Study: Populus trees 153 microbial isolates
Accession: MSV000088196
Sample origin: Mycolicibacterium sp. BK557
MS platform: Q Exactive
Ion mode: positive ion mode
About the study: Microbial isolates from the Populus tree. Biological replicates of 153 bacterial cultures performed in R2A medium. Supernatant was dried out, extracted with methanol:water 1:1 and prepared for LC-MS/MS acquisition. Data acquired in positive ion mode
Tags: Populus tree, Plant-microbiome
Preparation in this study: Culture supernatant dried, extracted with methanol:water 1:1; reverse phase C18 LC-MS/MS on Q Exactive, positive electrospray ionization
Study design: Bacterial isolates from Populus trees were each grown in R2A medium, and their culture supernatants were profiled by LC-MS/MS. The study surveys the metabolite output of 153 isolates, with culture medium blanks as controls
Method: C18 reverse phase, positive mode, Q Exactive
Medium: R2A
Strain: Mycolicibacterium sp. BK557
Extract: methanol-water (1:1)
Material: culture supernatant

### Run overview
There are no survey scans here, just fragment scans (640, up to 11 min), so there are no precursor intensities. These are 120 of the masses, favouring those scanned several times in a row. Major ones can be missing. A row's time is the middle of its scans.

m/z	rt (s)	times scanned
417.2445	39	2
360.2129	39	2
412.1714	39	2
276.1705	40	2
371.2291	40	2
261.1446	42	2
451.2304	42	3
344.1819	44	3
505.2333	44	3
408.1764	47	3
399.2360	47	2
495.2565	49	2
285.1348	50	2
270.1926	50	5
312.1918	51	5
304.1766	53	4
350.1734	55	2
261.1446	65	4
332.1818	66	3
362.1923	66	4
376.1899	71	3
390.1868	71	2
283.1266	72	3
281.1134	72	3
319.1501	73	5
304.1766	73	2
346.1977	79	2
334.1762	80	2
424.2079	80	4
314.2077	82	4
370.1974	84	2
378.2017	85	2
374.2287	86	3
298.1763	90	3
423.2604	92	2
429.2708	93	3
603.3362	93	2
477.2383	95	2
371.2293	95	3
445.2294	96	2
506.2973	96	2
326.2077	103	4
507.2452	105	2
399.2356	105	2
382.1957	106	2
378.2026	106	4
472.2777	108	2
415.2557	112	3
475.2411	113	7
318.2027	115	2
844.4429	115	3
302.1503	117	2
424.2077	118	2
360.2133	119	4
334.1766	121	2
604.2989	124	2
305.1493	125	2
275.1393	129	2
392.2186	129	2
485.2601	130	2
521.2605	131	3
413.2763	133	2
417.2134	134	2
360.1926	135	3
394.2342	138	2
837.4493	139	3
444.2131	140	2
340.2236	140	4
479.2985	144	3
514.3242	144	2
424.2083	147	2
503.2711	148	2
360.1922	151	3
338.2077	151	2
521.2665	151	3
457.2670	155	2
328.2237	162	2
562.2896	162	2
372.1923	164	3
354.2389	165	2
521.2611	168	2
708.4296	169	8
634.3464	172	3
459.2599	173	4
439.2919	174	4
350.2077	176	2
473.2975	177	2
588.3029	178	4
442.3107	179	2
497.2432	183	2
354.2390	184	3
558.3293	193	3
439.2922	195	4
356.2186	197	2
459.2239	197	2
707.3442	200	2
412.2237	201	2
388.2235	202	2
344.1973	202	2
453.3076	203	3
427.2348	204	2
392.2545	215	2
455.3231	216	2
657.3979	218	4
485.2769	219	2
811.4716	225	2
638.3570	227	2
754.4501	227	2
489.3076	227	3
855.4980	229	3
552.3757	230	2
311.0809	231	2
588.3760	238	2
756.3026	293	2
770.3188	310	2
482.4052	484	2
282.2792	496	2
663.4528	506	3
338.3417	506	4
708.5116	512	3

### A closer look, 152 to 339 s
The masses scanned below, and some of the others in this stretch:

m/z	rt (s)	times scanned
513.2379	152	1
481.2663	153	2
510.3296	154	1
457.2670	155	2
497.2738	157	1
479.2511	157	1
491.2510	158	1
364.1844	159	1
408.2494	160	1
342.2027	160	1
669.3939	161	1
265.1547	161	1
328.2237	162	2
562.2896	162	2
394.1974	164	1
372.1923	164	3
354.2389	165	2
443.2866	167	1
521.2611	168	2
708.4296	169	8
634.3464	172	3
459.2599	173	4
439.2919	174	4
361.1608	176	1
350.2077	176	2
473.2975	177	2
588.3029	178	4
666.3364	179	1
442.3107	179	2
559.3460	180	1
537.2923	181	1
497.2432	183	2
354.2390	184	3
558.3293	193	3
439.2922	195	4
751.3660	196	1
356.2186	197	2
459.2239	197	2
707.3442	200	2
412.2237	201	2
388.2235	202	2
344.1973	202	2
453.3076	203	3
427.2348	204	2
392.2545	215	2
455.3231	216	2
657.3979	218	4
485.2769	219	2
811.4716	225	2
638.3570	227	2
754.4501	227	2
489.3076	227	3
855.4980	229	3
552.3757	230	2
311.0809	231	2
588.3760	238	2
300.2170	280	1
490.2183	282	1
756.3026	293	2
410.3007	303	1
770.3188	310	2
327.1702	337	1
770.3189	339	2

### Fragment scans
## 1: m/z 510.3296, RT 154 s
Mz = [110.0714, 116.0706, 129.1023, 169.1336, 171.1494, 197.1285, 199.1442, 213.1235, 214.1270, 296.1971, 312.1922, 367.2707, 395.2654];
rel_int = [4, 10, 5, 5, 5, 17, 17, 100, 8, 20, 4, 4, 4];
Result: Ion C25H44N5O6+, likely [M+H]+ of C25H43N5O6; structure open.
Peaks: 367.2707 C19H35N4O3+ | 296.1971 C15H26N3O3+ | 213.1235 C10H17N2O3+ | 199.1442 C10H19N2O2+ | 197.1285 C10H17N2O2+ | 171.1494 C9H19N2O+ | 169.1336 C9H17N2O+ | 116.0706 C5H10NO2+
Candidates for C25H43N5O6 [M+H]+, with the chance of each: CC(C)C(N)C(=O)NC(C(=O)NC(C(=O)N1CCCC1C(=O)N1CCCC1C(=O)O)C(C)C)C(C)C, p=0.49 | CC(C)C(N)C(=O)NC(C(=O)N1CCCC1C(=O)NC(C(=O)N1CCCC1C(=O)O)C(C)C)C(C)C, p=0.03 | none of these, p=0.48

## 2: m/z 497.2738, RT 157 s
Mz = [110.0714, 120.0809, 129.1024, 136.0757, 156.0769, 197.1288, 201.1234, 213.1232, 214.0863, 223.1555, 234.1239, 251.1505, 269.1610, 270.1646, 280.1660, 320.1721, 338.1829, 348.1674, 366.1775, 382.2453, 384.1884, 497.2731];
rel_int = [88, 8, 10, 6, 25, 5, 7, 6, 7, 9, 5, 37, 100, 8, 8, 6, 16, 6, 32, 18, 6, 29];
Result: Ion C22H37N6O7+, likely [M+H]+ of C22H36N6O7; structure open.
Peaks: 497.2731 C22H37N6O7+ (precursor) | 384.1884 C16H26N5O6+ | 382.2453 C18H32N5O4+ | 366.1775 C16H24N5O5+ | 348.1674 C16H22N5O4+ | 338.1829 C15H24N5O4+ | 320.1721 C15H22N5O3+ | 280.1660 C14H22N3O3+ | 269.1610 C12H21N4O3+ | 251.1505 C12H19N4O2+ | 234.1239 C12H16N3O2+ | 223.1555 C11H19N4O+ | 214.0863 C13H12NO2+ | 213.1232 C10H17N2O3+ | 201.1234 C9H17N2O3+ | 197.1288 C10H17N2O2+ | 156.0769 C6H10N3O2+ | 136.0757 C8H10NO+ | 110.0714 C5H8N3+

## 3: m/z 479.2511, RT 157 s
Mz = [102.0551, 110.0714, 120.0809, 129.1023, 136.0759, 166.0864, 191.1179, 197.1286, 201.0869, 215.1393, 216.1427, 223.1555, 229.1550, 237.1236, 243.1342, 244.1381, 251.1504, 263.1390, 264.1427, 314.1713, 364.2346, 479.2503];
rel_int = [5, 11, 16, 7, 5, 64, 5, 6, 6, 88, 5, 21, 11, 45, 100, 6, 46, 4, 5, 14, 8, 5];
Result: Ion C23H35N4O7+, likely [M+H]+ of C23H34N4O7; structure open.
Peaks: 479.2503 C23H35N4O7+ (precursor) | 314.1713 C14H24N3O5+ | 263.1390 C14H19N2O3+ | 251.1504 C12H19N4O2+ | 243.1342 C11H19N2O4+ | 237.1236 C12H17N2O3+ | 229.1550 C11H21N2O3+ | 223.1555 C11H19N4O+ | 215.1393 C10H19N2O3+ | 201.0869 C8H13N2O4+ | 197.1286 C10H17N2O2+ | 191.1179 C11H15N2O+ | 166.0864 C9H12NO2+ | 136.0759 C8H10NO+ | 110.0714 C5H8N3+ | 102.0551 C4H8NO2+

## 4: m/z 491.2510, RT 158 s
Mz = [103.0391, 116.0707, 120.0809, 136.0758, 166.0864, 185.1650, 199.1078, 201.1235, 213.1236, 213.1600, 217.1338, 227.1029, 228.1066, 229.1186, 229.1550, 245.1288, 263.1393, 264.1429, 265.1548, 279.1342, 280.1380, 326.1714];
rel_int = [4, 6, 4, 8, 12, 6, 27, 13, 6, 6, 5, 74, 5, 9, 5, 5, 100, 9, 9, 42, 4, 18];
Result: Ion C24H35N4O7+, likely [M+H]+ of C24H34N4O7; structure open.
Peaks: 326.1714 C15H24N3O5+ | 279.1342 C14H19N2O4+ | 265.1548 C14H21N2O3+ | 263.1393 C14H19N2O3+ | 245.1288 C14H17N2O2+ | 229.1550 C11H21N2O3+ | 229.1186 C10H17N2O4+ | 227.1029 C10H15N2O4+ | 217.1338 C13H17N2O+ | 213.1600 C11H21N2O2+ | 213.1236 C10H17N2O3+ | 201.1235 C9H17N2O3+ | 199.1078 C9H15N2O3+ | 185.1650 C10H21N2O+ | 166.0864 C9H12NO2+ | 136.0758 C8H10NO+ | 116.0707 C5H10NO2+ | 103.0391 C4H7O3+

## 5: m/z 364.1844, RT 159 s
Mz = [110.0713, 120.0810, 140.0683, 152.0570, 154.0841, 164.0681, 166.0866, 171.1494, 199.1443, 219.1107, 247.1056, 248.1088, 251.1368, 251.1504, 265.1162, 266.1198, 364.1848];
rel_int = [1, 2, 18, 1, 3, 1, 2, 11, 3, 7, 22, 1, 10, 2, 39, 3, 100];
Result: Ion C16H27N3NaO5+, likely [M+Na]+ of C16H27N3O5; structure open.
Peaks: 364.1848 C16H27N3NaO5+ (precursor) | 265.1162 C11H18N2NaO4+ (loss of C5H9NO) | 251.1368 C11H20N2NaO3+ | 247.1056 C11H16N2NaO3+ | 219.1107 C10H16N2NaO2+ | 199.1443 C10H19N2O2+ | 171.1494 C9H19N2O+ | 166.0866 C9H12NO2+ | 154.0841 C6H13NNaO2+ | 140.0683 C5H11NNaO2+

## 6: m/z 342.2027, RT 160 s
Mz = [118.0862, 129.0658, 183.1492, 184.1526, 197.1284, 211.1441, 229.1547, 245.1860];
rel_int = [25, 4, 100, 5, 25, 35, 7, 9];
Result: Elutes with scan 5, and together they fit one molecule, C16H27N3O5, as [M+Na]+ there and [M+H]+ here. So this ion is probably C16H28N3O5+.
Peaks: 245.1860 C12H25N2O3+ (loss of C4H3NO2) | 229.1547 C11H21N2O3+ | 211.1441 C11H19N2O2+ | 197.1284 C10H17N2O2+ | 183.1492 C10H19N2O+ | 118.0862 C5H12NO2+

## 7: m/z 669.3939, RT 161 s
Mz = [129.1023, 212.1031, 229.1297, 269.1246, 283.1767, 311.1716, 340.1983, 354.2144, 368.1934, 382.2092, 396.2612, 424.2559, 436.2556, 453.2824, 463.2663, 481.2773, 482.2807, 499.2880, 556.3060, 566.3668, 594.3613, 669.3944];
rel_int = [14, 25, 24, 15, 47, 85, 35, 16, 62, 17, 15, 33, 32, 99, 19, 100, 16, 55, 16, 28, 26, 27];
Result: Ion C30H53N8O9+, likely [M+H]+ of C30H52N8O9; structure open.
Peaks: 669.3944 C30H53N8O9+ (precursor) | 594.3613 C28H48N7O7+ (loss of C2H5NO2) | 566.3668 C27H48N7O6+ | 499.2880 C22H39N6O7+ | 481.2773 C22H37N6O6+ | 396.2612 C19H34N5O4+ | 382.2092 C17H28N5O5+ | 368.1934 C16H26N5O5+ | 354.2144 C16H28N5O4+ | 311.1716 C14H23N4O4+ | 283.1767 C13H23N4O3+ | 269.1246 C11H17N4O4+ | 229.1297 C9H17N4O3+ | 212.1031 C9H14N3O3+

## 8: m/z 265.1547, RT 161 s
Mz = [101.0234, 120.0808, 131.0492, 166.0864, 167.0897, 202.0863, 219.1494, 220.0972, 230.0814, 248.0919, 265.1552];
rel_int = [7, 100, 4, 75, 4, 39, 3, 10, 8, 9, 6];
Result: Ion formula C14H21N2O3+; adduct and structure open. Likely class: Carboxylic acids and derivatives. May be an in-source fragment.
Peaks: 265.1552 C14H21N2O3+ (precursor) | 220.0972 C12H14NO3+ (loss of C2H7N) | 202.0863 C12H12NO2+ | 166.0864 C9H12NO2+ (loss of C5H9NO) | 101.0234 C4H5O3+

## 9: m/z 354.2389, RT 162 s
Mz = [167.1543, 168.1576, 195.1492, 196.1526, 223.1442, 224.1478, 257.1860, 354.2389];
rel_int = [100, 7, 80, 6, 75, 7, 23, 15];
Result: Ion C18H32N3O4+, likely [M+H]+ of C18H31N3O4; structure open. Likely class: Carboxylic acids and derivatives.
Peaks: 354.2389 C18H32N3O4+ (precursor) | 257.1860 C13H25N2O3+ (loss of C5H7NO) | 223.1442 C12H19N2O2+ | 195.1492 C11H19N2O+ | 167.1543 C10H19N2+

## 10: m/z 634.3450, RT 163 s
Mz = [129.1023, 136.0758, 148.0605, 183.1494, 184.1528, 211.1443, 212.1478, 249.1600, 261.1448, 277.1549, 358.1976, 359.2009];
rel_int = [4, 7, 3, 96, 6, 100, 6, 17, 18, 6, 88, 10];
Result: Ion C31H48N5O9+, likely [M+H]+ of C31H47N5O9; structure open.
Peaks: 358.1976 C16H28N3O6+ | 277.1549 C15H21N2O3+ | 261.1448 C11H21N2O5+ | 249.1600 C14H21N2O2+ | 211.1443 C11H19N2O2+ | 183.1494 C10H19N2O+ | 136.0758 C8H10NO+

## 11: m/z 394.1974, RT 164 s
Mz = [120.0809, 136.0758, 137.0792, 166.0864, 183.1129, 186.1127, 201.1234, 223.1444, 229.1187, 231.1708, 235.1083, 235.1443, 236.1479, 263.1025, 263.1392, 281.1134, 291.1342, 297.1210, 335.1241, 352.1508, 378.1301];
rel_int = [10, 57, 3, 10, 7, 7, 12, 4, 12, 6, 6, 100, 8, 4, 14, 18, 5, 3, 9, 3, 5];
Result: Ion C19H28N3O6+, likely [M+H]+ of C19H27N3O6; structure open.
Peaks: 335.1241 C16H19N2O6+ (loss of C3H9N) | 291.1342 C15H19N2O4+ | 281.1134 C13H17N2O5+ | 263.1392 C14H19N2O3+ | 235.1443 C13H19N2O2+ | 235.1083 C12H15N2O3+ | 231.1708 C11H23N2O3+ | 229.1187 C10H17N2O4+ | 223.1444 C12H19N2O2+ | 201.1234 C9H17N2O3+ | 186.1127 C9H16NO3+ | 183.1129 C9H15N2O2+ | 166.0864 C9H12NO2+ | 136.0758 C8H10NO+

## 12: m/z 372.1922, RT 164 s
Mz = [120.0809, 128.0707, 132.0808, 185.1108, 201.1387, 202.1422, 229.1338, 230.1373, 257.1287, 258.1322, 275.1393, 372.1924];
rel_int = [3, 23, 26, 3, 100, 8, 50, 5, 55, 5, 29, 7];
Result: Ion C20H26N3O4+, likely [M+H]+ of C20H25N3O4; structure open.
Peaks: 372.1924 C20H26N3O4+ (precursor) | 275.1393 C15H19N2O3+ (loss of C5H7NO) | 257.1287 C15H17N2O2+ | 229.1338 C14H17N2O+ | 201.1387 C13H17N2+ | 132.0808 C9H10N+ | 128.0707 C6H10NO2+

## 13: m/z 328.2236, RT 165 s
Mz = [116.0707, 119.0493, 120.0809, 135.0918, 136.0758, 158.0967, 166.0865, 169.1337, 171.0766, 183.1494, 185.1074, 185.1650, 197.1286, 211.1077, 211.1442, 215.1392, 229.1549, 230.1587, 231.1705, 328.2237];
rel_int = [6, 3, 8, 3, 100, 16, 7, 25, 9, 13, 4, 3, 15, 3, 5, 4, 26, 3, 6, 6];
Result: Ion C16H30N3O4+, likely [M+H]+ of C16H29N3O4; structure open.
Peaks: 328.2237 C16H30N3O4+ (precursor) | 231.1705 C11H23N2O3+ (loss of C5H7NO) | 229.1549 C11H21N2O3+ (loss of C5H9NO) | 215.1392 C10H19N2O3+ | 211.1442 C11H19N2O2+ | 197.1286 C10H17N2O2+ | 183.1494 C10H19N2O+ | 171.0766 C7H11N2O3+ | 169.1337 C9H17N2O+ | 166.0865 C9H12NO2+ | 158.0967 C11H12N+ | 136.0758 C8H10NO+ | 116.0707 C5H10NO2+

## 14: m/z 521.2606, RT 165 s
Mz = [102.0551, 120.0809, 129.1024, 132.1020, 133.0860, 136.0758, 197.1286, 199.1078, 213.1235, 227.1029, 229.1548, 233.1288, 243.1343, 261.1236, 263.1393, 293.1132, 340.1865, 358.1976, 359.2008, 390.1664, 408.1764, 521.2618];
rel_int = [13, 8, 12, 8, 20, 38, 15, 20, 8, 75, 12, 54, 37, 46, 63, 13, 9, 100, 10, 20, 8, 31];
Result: Ion C25H37N4O8+, likely [M+H]+ of C25H36N4O8; structure open.
Peaks: 521.2618 C25H37N4O8+ (precursor) | 408.1764 C19H26N3O7+ | 390.1664 C19H24N3O6+ | 358.1976 C16H28N3O6+ | 340.1865 C16H26N3O5+ | 293.1132 C14H17N2O5+ | 263.1393 C14H19N2O3+ | 261.1236 C14H17N2O3+ | 243.1343 C11H19N2O4+ | 233.1288 C13H17N2O2+ | 229.1548 C11H21N2O3+ | 227.1029 C10H15N2O4+ | 213.1235 C10H17N2O3+ | 199.1078 C9H15N2O3+ | 197.1286 C10H17N2O2+ | 136.0758 C8H10NO+ | 133.0860 C6H13O3+ | 132.1020 C6H14NO2+ | 102.0551 C4H8NO2+

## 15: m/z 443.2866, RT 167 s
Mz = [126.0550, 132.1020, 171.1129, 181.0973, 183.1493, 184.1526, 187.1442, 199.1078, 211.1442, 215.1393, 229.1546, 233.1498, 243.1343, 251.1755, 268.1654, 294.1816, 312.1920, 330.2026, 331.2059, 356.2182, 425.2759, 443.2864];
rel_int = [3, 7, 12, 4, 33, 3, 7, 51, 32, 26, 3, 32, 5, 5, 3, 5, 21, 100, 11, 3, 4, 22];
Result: Ion C21H39N4O6+, likely [M+H]+ of C21H38N4O6; structure open.
Peaks: 443.2864 C21H39N4O6+ (precursor) | 425.2759 C21H37N4O5+ (loss of H2O) | 330.2026 C15H28N3O5+ | 312.1920 C15H26N3O4+ | 294.1816 C15H24N3O3+ | 251.1755 C14H23N2O2+ | 243.1343 C11H19N2O4+ | 233.1498 C10H21N2O4+ | 215.1393 C10H19N2O3+ | 211.1442 C11H19N2O2+ | 199.1078 C9H15N2O3+ | 187.1442 C9H19N2O2+ | 183.1493 C10H19N2O+ | 171.1129 C8H15N2O2+ | 132.1020 C6H14NO2+

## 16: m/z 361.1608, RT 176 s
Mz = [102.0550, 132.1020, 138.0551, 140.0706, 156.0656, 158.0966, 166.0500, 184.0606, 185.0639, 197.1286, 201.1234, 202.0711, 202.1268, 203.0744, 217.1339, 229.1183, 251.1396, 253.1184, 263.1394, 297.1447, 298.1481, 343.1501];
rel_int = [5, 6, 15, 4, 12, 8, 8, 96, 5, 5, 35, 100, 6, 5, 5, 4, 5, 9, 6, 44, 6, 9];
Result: Ion C15H25N2O8+, likely [M+H]+ of C15H24N2O8; structure open.
Peaks: 343.1501 C15H23N2O7+ (loss of H2O) | 297.1447 C14H21N2O5+ (loss of CH2O2 + H2O) | 263.1394 C14H19N2O3+ | 253.1184 C12H17N2O4+ | 251.1396 C13H19N2O3+ | 229.1183 C10H17N2O4+ | 217.1339 C13H17N2O+ | 202.0711 C8H12NO5+ | 201.1234 C9H17N2O3+ | 197.1286 C10H17N2O2+ | 184.0606 C8H10NO4+ | 166.0500 C8H8NO3+ | 158.0966 C11H12N+ | 156.0656 C7H10NO3+ | 138.0551 C7H8NO2+ | 132.1020 C6H14NO2+ | 102.0550 C4H8NO2+

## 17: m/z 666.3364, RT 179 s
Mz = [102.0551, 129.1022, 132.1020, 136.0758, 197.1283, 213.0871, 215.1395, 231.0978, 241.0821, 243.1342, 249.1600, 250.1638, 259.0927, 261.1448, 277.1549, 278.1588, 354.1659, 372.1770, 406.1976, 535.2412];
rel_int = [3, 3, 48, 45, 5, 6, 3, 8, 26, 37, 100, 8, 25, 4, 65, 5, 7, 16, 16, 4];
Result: Ion C31H48N5O11+, likely [M+H]+ of C31H47N5O11; structure open.
Peaks: 535.2412 C25H35N4O9+ | 406.1976 C20H28N3O6+ | 372.1770 C16H26N3O7+ | 354.1659 C16H24N3O6+ | 277.1549 C15H21N2O3+ | 261.1448 C11H21N2O5+ | 259.0927 C10H15N2O6+ | 249.1600 C14H21N2O2+ | 243.1342 C11H19N2O4+ | 241.0821 C10H13N2O5+ | 231.0978 C9H15N2O5+ | 213.0871 C9H13N2O4+ | 197.1283 C10H17N2O2+ | 136.0758 C8H10NO+ | 132.1020 C6H14NO2+

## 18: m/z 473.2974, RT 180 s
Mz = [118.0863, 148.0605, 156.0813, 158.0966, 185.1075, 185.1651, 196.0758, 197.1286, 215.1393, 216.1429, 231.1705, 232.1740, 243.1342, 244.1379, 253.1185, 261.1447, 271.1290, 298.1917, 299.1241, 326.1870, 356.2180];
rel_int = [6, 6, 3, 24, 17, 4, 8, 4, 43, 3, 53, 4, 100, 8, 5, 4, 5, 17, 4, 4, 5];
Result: Ion C22H41N4O7+, likely [M+H]+ of C22H40N4O7; structure open.
Peaks: 356.2180 C17H30N3O5+ | 326.1870 C19H24N3O2+ | 299.1241 C13H19N2O6+ | 271.1290 C12H19N2O5+ | 253.1185 C12H17N2O4+ | 243.1342 C11H19N2O4+ | 231.1705 C11H23N2O3+ | 215.1393 C10H19N2O3+ | 196.0758 C13H10NO+ | 185.1075 C12H13N2+ | 158.0966 C11H12N+ | 148.0605 C5H10NO4+ | 118.0863 C5H12NO2+

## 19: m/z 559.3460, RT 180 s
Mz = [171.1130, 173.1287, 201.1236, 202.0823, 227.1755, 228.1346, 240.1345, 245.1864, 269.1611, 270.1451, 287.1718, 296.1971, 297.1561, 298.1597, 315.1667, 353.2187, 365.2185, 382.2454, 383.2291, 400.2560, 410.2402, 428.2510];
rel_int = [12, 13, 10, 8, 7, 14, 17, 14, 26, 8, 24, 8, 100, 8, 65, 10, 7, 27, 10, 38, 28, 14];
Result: Ion C25H47N6O8+, likely [M+H]+ of C25H46N6O8; structure open.
Peaks: 428.2510 C19H34N5O6+ | 410.2402 C19H32N5O5+ | 400.2560 C18H34N5O5+ | 383.2291 C18H31N4O5+ | 315.1667 C13H23N4O5+ | 297.1561 C13H21N4O4+ | 296.1971 C15H26N3O3+ | 287.1718 C12H23N4O4+ | 270.1451 C12H20N3O4+ | 269.1611 C12H21N4O3+ | 245.1864 C12H25N2O3+ | 240.1345 C11H18N3O3+ | 228.1346 C10H18N3O3+ | 227.1755 C12H23N2O2+ | 202.0823 C7H12N3O4+ | 201.1236 C9H17N2O3+ | 173.1287 C8H17N2O2+ | 171.1130 C8H15N2O2+

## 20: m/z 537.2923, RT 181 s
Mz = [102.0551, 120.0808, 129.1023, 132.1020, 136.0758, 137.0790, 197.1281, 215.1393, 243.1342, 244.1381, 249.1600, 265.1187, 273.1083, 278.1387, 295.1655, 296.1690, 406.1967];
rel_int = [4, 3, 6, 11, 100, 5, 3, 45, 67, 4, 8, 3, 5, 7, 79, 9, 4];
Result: Ion C26H41N4O8+, likely [M+H]+ of C26H40N4O8; structure open. Likely class: Polypeptides.
Peaks: 406.1967 C20H28N3O6+ | 295.1655 C15H23N2O4+ | 278.1387 C15H20NO4+ | 273.1083 C11H17N2O6+ | 249.1600 C14H21N2O2+ | 243.1342 C11H19N2O4+ | 215.1393 C10H19N2O3+ | 136.0758 C8H10NO+ | 132.1020 C6H14NO2+

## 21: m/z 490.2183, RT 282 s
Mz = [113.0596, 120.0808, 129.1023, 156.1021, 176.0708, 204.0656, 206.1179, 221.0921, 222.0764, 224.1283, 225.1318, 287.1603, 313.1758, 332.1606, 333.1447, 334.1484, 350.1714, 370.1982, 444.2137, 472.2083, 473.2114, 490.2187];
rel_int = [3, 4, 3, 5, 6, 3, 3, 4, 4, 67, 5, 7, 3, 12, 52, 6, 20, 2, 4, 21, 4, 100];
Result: Ion C24H32N3O8+, likely [M+H]+ of C24H31N3O8; structure open.
Peaks: 490.2187 C24H32N3O8+ (precursor) | 472.2083 C24H30N3O7+ (loss of H2O) | 444.2137 C23H30N3O6+ (loss of CH2O2) | 350.1714 C17H24N3O5+ | 333.1447 C17H21N2O5+ | 332.1606 C17H22N3O4+ | 313.1758 C15H25N2O5+ | 287.1603 C13H23N2O5+ | 224.1283 C12H18NO3+ | 222.0764 C11H12NO4+ | 221.0921 C11H13N2O3+ | 206.1179 C12H16NO2+ | 204.0656 C11H10NO3+ | 176.0708 C10H10NO2+ | 156.1021 C8H14NO2+ | 113.0596 C6H9O2+

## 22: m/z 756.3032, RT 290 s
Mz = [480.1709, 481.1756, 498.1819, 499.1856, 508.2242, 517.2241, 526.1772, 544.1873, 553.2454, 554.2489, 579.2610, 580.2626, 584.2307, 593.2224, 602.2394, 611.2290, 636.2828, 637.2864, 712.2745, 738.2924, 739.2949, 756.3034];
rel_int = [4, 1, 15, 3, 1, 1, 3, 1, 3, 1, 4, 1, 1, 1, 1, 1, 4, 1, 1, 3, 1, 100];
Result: Formula C35H42FN7O11 ([M+H]+), rings plus double bonds: 18. No structure assigned.
Peaks: 756.3034 C35H43FN7O11+ (precursor) | 738.2924 C35H41FN7O10+ (loss of H2O) | 712.2745 C33H39FN7O10+ (loss of C2H4O) | 526.1772 C21H28N5O11+

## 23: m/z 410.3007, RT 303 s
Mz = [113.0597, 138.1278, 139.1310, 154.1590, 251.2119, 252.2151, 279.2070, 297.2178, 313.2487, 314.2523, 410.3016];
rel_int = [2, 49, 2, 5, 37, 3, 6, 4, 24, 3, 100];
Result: Ion C22H40N3O4+, likely [M+H]+ of C22H39N3O4; structure open.
Peaks: 410.3016 C22H40N3O4+ (precursor) | 313.2487 C17H33N2O3+ (loss of C5H7NO) | 297.2178 C16H29N2O3+ | 279.2070 C16H27N2O2+ | 251.2119 C15H27N2O+ | 154.1590 C10H20N+ | 138.1278 C9H16N+

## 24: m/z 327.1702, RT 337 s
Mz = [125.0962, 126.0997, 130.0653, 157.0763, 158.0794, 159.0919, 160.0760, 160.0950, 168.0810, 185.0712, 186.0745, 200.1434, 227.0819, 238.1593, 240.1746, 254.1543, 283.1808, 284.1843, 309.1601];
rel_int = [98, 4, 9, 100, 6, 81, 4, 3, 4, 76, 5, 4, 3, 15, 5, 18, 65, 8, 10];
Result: Ion C19H23N2O3+, likely [M+H]+ of C19H22N2O3; structure open.
Peaks: 309.1601 C19H21N2O2+ (loss of H2O) | 283.1808 C18H23N2O+ (loss of CO2) | 254.1543 C17H20NO+ (loss of C2H3NO2) | 240.1746 C17H22N+ (loss of C2HNO3) | 238.1593 C17H20N+ (loss of C2H3NO3) | 200.1434 C14H18N+ | 185.0712 C11H9N2O+ | 159.0919 C10H11N2+ | 157.0763 C10H9N2+ | 130.0653 C9H8N+ | 125.0962 C8H13O+

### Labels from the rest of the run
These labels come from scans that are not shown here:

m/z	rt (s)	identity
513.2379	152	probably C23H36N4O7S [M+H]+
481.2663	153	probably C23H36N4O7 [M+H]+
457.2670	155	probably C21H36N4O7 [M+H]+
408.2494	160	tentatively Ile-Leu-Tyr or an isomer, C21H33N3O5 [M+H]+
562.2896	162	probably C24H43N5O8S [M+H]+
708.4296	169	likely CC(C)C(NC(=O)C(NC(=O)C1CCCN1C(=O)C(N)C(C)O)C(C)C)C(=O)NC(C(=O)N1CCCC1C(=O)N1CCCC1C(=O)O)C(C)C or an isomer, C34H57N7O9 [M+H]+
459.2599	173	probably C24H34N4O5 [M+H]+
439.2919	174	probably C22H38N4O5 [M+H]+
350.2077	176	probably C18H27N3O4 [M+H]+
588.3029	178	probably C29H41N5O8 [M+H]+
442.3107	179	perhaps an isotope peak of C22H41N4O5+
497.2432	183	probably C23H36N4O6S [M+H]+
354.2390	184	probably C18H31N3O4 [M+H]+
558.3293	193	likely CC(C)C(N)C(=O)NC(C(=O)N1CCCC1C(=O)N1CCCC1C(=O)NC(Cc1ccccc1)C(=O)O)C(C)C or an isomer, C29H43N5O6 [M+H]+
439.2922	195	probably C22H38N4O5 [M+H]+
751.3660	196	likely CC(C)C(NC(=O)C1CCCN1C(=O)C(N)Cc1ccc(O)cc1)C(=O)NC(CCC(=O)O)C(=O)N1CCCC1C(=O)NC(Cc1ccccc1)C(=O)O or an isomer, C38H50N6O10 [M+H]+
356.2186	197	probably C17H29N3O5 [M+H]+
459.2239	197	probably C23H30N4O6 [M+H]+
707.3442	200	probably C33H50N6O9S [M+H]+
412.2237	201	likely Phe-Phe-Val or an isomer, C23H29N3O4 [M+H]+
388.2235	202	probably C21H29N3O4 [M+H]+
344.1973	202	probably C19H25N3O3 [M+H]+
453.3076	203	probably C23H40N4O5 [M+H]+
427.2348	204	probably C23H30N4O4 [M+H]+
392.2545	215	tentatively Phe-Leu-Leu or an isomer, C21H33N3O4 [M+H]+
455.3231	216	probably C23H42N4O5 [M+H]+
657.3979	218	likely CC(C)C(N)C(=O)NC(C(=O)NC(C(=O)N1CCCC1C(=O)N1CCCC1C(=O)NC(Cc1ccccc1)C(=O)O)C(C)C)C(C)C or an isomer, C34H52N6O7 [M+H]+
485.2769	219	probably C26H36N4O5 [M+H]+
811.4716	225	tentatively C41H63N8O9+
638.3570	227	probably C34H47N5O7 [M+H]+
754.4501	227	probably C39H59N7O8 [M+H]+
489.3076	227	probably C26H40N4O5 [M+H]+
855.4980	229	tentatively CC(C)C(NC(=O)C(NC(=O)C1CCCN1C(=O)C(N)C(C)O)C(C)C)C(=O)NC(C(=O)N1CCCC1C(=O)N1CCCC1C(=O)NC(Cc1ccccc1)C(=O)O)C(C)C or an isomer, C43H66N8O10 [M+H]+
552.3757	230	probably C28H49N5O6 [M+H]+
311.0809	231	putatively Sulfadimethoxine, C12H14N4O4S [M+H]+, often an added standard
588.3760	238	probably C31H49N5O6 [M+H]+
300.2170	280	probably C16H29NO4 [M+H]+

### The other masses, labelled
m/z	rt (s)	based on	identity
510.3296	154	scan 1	probably C25H43N5O6 [M+H]+
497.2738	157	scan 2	probably C22H36N6O7 [M+H]+
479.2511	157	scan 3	probably C23H34N4O7 [M+H]+
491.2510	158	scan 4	probably C24H34N4O7 [M+H]+
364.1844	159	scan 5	probably C16H27N3O5 [M+Na]+
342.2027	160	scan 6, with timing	probably [M+H]+ of the molecule that gives 364.1844 (C16H27N3O5)
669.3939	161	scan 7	probably C30H52N8O9 [M+H]+
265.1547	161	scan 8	C14H21N2O3+
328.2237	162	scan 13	probably C16H29N3O4 [M+H]+
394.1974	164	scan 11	probably C19H27N3O6 [M+H]+
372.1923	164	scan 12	probably C20H25N3O4 [M+H]+
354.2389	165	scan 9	probably C18H31N3O4 [M+H]+
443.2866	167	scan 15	probably C21H38N4O6 [M+H]+
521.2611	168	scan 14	probably C25H36N4O8 [M+H]+
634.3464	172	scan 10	probably C31H47N5O9 [M+H]+
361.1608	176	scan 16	probably C15H24N2O8 [M+H]+
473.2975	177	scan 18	probably C22H40N4O7 [M+H]+
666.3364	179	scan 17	probably C31H47N5O11 [M+H]+
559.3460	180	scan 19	probably C25H46N6O8 [M+H]+
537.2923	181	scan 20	probably C26H40N4O8 [M+H]+
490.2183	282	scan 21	probably C24H31N3O8 [M+H]+
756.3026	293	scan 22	probably C35H42FN7O11 [M+H]+
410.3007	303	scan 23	probably C22H39N3O4 [M+H]+
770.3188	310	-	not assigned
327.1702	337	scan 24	probably C19H22N2O3 [M+H]+
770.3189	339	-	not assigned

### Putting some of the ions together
- At 159 s, 2 masses probably come from one molecule, C16H27N3O5: 364.1844 [M+Na]+ and 342.2027 [M+H]+.